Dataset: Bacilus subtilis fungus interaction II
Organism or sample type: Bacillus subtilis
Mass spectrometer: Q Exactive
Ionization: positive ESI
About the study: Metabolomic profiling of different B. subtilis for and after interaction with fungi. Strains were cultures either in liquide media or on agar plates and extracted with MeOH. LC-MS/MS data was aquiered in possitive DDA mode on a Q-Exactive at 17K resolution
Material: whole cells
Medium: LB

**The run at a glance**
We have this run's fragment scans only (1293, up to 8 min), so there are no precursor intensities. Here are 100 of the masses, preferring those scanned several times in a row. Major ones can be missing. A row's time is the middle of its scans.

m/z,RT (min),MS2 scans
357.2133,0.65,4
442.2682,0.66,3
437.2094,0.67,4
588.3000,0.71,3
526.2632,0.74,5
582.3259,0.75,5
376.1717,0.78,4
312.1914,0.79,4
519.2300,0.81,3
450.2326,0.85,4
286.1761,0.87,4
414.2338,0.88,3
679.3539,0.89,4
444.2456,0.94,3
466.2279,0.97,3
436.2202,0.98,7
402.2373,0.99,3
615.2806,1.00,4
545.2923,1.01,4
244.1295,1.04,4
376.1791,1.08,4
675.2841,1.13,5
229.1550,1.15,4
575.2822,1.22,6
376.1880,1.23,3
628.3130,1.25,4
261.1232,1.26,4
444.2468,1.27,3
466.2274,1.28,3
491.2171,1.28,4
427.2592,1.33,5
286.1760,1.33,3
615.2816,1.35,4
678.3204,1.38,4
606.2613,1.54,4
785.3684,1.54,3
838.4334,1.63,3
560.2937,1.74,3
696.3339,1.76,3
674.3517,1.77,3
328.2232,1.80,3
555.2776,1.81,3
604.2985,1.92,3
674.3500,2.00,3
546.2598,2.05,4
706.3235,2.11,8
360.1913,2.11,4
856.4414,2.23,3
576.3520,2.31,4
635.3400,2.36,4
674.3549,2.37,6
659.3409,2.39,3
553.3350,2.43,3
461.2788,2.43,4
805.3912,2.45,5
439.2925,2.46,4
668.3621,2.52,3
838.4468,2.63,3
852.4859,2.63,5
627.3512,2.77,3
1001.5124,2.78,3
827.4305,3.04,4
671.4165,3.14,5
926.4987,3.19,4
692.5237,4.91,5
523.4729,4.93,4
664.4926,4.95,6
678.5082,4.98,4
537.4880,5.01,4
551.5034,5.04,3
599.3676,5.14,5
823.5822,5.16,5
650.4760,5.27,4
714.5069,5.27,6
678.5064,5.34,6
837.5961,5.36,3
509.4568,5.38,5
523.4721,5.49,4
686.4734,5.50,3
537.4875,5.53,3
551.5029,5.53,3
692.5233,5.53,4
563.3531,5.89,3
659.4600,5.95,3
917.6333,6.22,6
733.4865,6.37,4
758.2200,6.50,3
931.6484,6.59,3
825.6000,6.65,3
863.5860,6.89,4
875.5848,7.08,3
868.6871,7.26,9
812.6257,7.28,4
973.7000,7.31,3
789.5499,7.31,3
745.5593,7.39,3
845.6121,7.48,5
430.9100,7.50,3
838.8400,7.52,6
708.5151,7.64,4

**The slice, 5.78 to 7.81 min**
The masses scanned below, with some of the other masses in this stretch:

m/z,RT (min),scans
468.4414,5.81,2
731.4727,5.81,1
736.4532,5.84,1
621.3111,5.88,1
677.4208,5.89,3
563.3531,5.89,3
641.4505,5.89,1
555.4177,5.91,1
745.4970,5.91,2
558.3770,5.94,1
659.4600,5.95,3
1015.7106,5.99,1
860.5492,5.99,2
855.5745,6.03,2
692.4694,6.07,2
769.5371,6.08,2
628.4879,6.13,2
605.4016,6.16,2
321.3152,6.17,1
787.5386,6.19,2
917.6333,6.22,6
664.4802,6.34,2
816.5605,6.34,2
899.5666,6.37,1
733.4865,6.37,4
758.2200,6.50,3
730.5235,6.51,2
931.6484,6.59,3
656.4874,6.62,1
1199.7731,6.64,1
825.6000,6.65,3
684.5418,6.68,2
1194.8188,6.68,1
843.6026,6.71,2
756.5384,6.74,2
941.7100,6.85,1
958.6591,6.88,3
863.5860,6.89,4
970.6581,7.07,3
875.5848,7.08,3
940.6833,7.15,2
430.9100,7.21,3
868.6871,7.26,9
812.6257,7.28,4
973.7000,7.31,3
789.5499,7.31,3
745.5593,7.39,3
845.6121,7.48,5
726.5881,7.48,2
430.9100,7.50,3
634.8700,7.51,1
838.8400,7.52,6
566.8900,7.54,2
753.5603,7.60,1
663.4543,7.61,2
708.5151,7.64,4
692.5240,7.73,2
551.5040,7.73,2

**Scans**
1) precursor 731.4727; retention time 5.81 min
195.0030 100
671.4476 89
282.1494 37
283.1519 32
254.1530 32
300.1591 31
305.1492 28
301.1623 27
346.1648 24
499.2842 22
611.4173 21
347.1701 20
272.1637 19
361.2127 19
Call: No annotation.

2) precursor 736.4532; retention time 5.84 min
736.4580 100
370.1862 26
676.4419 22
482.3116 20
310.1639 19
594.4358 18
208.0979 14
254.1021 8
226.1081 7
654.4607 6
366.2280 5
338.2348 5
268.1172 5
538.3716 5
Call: Formula candidates: C40H67NO9P+ 0.09.

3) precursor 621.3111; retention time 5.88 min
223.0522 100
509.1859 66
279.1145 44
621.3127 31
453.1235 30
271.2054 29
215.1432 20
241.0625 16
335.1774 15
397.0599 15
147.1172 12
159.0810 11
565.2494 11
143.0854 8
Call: C33H51O7P2+; most likely C33H50O7P2 as [M+H]+. No structure assigned.
Annotated peaks:
  143.0854 C11H11+
  147.1172 C11H15+
  159.0810 C11H11O+
  215.1432 C15H19O+
  223.0522 C11H12O3P+
  241.0625 C11H14O4P+
  271.2054 C19H27O+
  279.1145 C15H20O3P+
  335.1774 C19H28O3P+
  397.0599 C17H19O7P2+
  453.1235 C21H27O7P2+
  509.1859 C25H35O7P2+
  565.2494 C29H43O7P2+
  621.3127 precursor

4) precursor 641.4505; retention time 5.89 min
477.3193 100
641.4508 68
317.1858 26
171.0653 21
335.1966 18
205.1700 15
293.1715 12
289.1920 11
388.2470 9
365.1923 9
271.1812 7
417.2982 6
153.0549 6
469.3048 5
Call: Ion formula C36H62N2NaO6+; adduct and structure open. This ion alone may not settle the call.
Annotated peaks:
  153.0549 C8H9O3+
  171.0653 C8H11O4+
  205.1700 C13H21N2+
  271.1812 C17H23N2O+
  365.1923 C18H30NaO6+
  469.3048 C26H42N2NaO4+
  641.4508 precursor

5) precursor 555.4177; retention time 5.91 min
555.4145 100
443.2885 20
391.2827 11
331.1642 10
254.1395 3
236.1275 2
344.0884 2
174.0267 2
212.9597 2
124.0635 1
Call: Formula candidates: C34H55N2O4+ 0.11.

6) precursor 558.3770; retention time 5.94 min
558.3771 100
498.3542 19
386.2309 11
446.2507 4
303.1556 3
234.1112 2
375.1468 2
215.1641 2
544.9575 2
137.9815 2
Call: Losses from the precursor: C2H4O2 to 498.3542. Formula candidates: C26H57NO9P+ 0.26.

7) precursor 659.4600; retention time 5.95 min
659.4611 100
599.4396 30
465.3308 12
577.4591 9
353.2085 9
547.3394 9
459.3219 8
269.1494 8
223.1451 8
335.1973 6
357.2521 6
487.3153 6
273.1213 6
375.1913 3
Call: C36H64N2NaO7+; most likely C36H64N2O7 as [M+Na]+. No structure assigned.
Annotated peaks:
  269.1494 C13H21N2O4+
  273.1213 C13H18N2NaO3+
  375.1913 C18H28N2NaO5+
  487.3153 C26H44N2NaO5+
  547.3394 C28H48N2NaO7+
  599.4396 C34H60N2NaO5+
  659.4611 precursor

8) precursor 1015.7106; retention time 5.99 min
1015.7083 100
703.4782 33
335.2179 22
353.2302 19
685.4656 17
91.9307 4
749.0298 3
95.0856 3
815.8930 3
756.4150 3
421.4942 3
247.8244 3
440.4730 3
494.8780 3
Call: Fragments with one fitting formula: 95.0856 C7H11+.

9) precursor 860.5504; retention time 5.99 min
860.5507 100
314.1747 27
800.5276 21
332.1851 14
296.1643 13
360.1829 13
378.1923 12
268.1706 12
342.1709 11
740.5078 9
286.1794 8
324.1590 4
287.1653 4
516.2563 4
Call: Losses from the precursor: C2H4O2 to 800.5276.

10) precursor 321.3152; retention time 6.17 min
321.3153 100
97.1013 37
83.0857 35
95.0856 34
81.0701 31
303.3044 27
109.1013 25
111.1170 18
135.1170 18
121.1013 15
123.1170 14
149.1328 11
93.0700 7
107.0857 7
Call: Ion formula C22H41O+; adduct and structure open. Class: Fatty Acyls.
Annotated peaks:
  81.0701 C6H9+
  83.0857 C6H11+
  93.0700 C7H9+
  95.0856 C7H11+
  97.1013 C7H13+
  107.0857 C8H11+
  109.1013 C8H13+
  111.1170 C8H15+
  121.1013 C9H13+
  123.1170 C9H15+
  135.1170 C10H15+
  149.1328 C11H17+
  303.3044 C22H39+
  321.3153 precursor

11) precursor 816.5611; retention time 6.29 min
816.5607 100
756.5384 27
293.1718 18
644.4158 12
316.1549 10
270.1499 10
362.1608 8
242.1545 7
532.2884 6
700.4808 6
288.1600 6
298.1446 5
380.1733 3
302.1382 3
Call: Losses from the precursor: C2H4O2 to 756.5384.

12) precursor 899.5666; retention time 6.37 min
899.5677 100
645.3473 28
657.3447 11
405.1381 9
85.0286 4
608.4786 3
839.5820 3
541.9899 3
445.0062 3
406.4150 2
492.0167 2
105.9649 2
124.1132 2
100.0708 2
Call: Fragments with one fitting formula: 124.1132 C8H14N+, 85.0286 C4H5O2+.

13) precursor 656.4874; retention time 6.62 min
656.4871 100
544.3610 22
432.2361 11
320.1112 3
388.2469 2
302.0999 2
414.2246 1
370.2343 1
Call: Formula candidates: C33H71NO9P+ 0.25.

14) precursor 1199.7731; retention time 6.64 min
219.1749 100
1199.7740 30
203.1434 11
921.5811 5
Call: Best structure, with high confidence: Antioxidant 1010, CC(C)(C)c1cc(CCC(=O)OCC(COC(=O)CCc2cc(C(C)(C)C)c(O)c(C(C)(C)C)c2)(COC(=O)CCc2cc(C(C)(C)C)c(O)c(C(C)(C)C)c2)COC(=O)CCc2cc(C(C)(C)C)c(O)c(C(C)(C)C)c2)cc(C(C)(C)C)c1O (C73H108O12, [M+Na]+).
Annotated peaks:
  203.1434 C14H19O+
  219.1749 C15H23O+
  921.5811 C56H82NaO9+
  1199.7740 precursor
Possible structures for C73H108O12 [M+Na]+ (probability):
  Antioxidant 1010, CC(C)(C)c1cc(CCC(=O)OCC(COC(=O)CCc2cc(C(C)(C)C)c(O)c(C(C)(C)C)c2)(COC(=O)CCc2cc(C(C)(C)C)c(O)c(C(C)(C)C)c2)COC(=O)CCc2cc(C(C)(C)C)c(O)c(C(C)(C)C)c2)cc(C(C)(C)C)c1O 95%
  none of these 5%

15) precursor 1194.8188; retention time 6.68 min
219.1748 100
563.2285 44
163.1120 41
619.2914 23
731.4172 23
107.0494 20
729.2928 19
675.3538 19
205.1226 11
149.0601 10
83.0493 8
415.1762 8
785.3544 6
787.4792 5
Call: Comes out with scan 14, and the two masses fit one molecule, C73H108O12, as [M+Na]+ there and [M+NH4]+ here. Likely Antioxidant 1010, CC(C)(C)c1cc(CCC(=O)OCC(COC(=O)CCc2cc(C(C)(C)C)c(O)c(C(C)(C)C)c2)(COC(=O)CCc2cc(C(C)(C)C)c(O)c(C(C)(C)C)c2)COC(=O)CCc2cc(C(C)(C)C)c(O)c(C(C)(C)C)c2)cc(C(C)(C)C)c1O (C73H108O12, [M+NH4]+).
Annotated peaks:
  83.0493 C5H7O+
  107.0494 C7H7O+ hydroxybenzyl
  149.0601 C9H9O2+
  163.1120 C11H15O+
  205.1226 C13H17O2+
  219.1748 C15H23O+
  415.1762 C23H27O7+
  675.3538 C40H51O9+
  729.2928 C41H45O12+
  731.4172 C44H59O9+
  785.3544 C45H53O12+
  787.4792 C48H67O9+
Possible structures for C73H108O12 [M+NH4]+ (probability):
  Antioxidant 1010, CC(C)(C)c1cc(CCC(=O)OCC(COC(=O)CCc2cc(C(C)(C)C)c(O)c(C(C)(C)C)c2)(COC(=O)CCc2cc(C(C)(C)C)c(O)c(C(C)(C)C)c2)COC(=O)CCc2cc(C(C)(C)C)c(O)c(C(C)(C)C)c2)cc(C(C)(C)C)c1O 85%
  none of these 15%

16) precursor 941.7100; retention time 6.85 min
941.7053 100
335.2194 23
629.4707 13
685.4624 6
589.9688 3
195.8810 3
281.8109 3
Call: Ion formula probably C55H98NaO10+.
Annotated peaks:
  335.2194 C18H32NaO4+
  685.4624 C39H66NaO8+
  941.7053 precursor

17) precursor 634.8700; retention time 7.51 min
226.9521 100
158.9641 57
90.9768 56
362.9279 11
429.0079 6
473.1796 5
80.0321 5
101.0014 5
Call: Reads as inorganic or metal-containing ion.

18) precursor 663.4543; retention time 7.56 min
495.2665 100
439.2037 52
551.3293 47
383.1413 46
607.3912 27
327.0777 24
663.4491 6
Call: Level 2: Tris(2,4-di-tert-butylphenyl)phosphate | C42H63O4P | [M+H]+ | CC(C)(C)c1ccc(OP(=O)(Oc2ccc(C(C)(C)C)cc2C(C)(C)C)Oc2ccc(C(C)(C)C)cc2C(C)(C)C)c(C(C)(C)C)c1. (Organic acids and derivatives / Organic phosphoric acids and derivatives).
Annotated peaks:
  383.1413 C22H24O4P+
  439.2037 C26H32O4P+
  495.2665 C30H40O4P+
  551.3293 C34H48O4P+
  607.3912 C38H56O4P+
  663.4491 precursor

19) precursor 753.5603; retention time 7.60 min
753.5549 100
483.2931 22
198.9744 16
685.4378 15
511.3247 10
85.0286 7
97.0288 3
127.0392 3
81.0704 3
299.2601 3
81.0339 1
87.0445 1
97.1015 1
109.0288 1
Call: Fragments with one fitting formula: 97.1015 C7H13+, 97.0288 C5H5O2+, 87.0445 C4H7O2+, 85.0286 C4H5O2+, 81.0704 C6H9+, 81.0339 C5H5O+.

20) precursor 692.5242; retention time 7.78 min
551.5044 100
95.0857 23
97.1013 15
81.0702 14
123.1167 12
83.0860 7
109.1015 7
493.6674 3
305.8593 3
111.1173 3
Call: Lipid: PE 32:0 (C37H74NO8P, [M+H]+).
Annotated peaks:
  81.0702 C6H9+
  83.0860 C6H11+
  95.0857 C7H11+
  97.1013 C7H13+
  109.1015 C8H13+
  123.1167 C9H15+
  551.5044 C35H67O4+

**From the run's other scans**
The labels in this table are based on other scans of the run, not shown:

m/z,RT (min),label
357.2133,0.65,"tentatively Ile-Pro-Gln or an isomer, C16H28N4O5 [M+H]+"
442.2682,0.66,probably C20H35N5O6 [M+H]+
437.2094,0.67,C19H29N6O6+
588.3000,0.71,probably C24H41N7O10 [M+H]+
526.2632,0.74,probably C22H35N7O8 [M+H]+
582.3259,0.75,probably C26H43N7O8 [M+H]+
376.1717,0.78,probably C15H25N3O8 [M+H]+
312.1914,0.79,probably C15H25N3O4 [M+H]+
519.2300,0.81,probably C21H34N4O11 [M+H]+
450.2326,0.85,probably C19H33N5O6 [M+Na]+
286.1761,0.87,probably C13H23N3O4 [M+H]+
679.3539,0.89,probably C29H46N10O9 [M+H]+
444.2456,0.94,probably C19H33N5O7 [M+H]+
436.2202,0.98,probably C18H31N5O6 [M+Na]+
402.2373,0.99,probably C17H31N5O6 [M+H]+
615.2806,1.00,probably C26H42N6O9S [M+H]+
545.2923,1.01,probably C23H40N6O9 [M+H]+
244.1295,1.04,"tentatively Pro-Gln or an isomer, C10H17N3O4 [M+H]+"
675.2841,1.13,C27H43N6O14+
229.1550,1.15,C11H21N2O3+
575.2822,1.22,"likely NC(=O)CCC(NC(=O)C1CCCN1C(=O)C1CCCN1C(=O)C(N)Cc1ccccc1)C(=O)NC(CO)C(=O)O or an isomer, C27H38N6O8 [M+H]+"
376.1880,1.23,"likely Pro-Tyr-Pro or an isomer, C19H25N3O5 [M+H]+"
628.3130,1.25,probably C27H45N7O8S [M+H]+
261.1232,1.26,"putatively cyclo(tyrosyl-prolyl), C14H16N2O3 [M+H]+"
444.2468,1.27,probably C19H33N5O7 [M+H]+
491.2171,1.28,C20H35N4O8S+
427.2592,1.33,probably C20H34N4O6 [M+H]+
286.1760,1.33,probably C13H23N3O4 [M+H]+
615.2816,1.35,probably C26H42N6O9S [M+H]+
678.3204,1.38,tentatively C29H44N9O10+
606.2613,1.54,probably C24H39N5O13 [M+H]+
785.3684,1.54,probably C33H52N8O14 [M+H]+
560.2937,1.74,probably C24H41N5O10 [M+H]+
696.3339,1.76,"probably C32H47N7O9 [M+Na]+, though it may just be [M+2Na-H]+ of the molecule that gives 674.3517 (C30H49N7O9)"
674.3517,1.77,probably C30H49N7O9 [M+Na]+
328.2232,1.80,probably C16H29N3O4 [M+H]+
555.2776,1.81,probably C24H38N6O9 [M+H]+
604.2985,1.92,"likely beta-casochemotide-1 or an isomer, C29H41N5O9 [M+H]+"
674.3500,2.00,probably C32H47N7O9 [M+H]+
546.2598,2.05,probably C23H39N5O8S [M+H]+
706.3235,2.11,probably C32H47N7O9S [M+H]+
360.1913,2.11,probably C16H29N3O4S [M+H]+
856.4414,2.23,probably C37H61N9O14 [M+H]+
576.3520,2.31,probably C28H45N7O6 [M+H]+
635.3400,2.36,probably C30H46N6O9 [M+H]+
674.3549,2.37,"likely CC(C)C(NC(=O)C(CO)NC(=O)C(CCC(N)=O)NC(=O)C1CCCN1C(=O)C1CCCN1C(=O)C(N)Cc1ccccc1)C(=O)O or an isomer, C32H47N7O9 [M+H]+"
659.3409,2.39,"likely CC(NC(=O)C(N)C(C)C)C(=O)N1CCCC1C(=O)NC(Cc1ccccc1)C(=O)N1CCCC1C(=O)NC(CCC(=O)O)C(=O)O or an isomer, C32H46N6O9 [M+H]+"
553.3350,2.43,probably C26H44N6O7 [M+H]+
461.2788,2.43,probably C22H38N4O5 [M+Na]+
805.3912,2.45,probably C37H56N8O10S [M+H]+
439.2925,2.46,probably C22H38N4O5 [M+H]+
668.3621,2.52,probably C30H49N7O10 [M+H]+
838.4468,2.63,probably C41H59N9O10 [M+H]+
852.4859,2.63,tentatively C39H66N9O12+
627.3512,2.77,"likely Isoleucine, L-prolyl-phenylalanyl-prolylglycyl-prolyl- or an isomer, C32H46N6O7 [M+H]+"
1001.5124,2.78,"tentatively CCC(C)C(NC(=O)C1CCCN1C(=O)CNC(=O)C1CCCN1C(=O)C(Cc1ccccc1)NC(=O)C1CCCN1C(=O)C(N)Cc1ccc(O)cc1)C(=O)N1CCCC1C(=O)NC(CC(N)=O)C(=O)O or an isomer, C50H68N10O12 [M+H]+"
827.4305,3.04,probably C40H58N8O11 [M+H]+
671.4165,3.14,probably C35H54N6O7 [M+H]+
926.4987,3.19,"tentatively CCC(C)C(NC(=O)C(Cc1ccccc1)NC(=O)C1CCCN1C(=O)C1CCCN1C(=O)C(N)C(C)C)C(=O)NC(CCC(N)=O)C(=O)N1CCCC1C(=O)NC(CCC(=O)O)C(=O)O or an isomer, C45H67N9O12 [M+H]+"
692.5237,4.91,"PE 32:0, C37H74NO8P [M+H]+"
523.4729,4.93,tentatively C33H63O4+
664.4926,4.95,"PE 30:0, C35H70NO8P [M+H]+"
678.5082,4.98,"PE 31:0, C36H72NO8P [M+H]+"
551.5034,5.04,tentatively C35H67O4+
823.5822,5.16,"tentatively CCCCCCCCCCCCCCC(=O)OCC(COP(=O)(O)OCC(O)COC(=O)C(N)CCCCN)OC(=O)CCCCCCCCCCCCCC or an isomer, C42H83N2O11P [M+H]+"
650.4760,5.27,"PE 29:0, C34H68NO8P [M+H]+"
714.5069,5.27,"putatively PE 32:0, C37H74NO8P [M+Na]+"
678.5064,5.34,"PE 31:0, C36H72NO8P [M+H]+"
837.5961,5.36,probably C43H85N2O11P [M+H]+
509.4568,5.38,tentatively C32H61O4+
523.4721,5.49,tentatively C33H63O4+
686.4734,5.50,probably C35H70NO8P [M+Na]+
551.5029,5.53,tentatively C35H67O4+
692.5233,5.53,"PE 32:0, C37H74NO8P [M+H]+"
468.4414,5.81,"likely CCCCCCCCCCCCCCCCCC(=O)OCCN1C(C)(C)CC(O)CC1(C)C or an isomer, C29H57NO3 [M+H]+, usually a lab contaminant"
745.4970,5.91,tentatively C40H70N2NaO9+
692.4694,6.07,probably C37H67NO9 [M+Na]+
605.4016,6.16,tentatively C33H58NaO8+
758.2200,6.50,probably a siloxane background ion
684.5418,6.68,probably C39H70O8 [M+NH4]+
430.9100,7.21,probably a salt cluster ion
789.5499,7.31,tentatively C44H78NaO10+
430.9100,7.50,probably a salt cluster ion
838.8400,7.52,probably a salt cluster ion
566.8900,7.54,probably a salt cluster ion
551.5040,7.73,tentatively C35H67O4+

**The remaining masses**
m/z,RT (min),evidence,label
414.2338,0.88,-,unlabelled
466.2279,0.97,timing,probably [M+Na]+ of the molecule that gives 444.2456 (C19H33N5O7)
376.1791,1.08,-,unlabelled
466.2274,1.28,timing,probably [M+Na]+ of the molecule that gives 444.2468 (C19H33N5O7)
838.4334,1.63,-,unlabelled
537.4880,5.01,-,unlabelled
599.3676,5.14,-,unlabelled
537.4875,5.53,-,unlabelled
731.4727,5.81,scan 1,unlabelled
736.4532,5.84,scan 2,unlabelled
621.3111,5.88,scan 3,probably C33H50O7P2 [M+H]+
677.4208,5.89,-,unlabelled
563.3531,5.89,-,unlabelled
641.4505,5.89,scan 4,probably C36H62N2NaO6+
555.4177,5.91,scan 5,unlabelled
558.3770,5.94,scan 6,unlabelled
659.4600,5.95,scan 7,probably C36H64N2O7 [M+Na]+
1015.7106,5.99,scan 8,unlabelled
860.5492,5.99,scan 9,unlabelled
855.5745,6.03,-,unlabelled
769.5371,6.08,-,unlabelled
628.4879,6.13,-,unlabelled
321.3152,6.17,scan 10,C22H41O+
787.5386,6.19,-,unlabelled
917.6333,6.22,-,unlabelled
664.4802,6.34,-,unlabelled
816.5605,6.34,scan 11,unlabelled
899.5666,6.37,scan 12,unlabelled
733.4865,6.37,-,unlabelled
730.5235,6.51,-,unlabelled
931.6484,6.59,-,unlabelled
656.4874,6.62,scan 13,unlabelled
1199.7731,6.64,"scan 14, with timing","probably [M+Na]+ of the molecule that gives 1194.8188 (likely Antioxidant 1010), usually a lab contaminant"
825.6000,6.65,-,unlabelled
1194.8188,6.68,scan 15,"likely Antioxidant 1010, C73H108O12 [M+NH4]+, usually a lab contaminant"
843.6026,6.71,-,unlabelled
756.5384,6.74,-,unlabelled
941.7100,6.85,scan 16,tentatively C55H98NaO10+
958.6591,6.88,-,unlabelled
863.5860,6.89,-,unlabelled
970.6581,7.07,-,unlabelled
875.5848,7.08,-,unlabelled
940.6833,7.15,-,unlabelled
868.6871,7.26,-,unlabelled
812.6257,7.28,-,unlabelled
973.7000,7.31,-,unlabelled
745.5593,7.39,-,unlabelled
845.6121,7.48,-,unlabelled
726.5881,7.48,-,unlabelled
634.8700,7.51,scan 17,probably an inorganic or metal-containing ion
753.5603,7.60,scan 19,unlabelled
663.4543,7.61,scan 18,"putatively Tris(2,4-di-tert-butylphenyl)phosphate, C42H63O4P [M+H]+, usually a lab contaminant"
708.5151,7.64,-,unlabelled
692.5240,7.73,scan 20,"PE 32:0, C37H74NO8P [M+H]+"

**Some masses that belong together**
- At 0.94 min, 2 masses probably come from one molecule, C19H33N5O7: 444.2456 [M+H]+ and 466.2279 [M+Na]+.
- At 1.27 min, 2 masses probably come from one molecule, C19H33N5O7: 444.2468 [M+H]+ and 466.2274 [M+Na]+.
- At 6.68 min, 2 masses probably come from one molecule, likely Antioxidant 1010 (C73H108O12), usually a lab contaminant: 1194.8188 [M+NH4]+ and 1199.7731 [M+Na]+.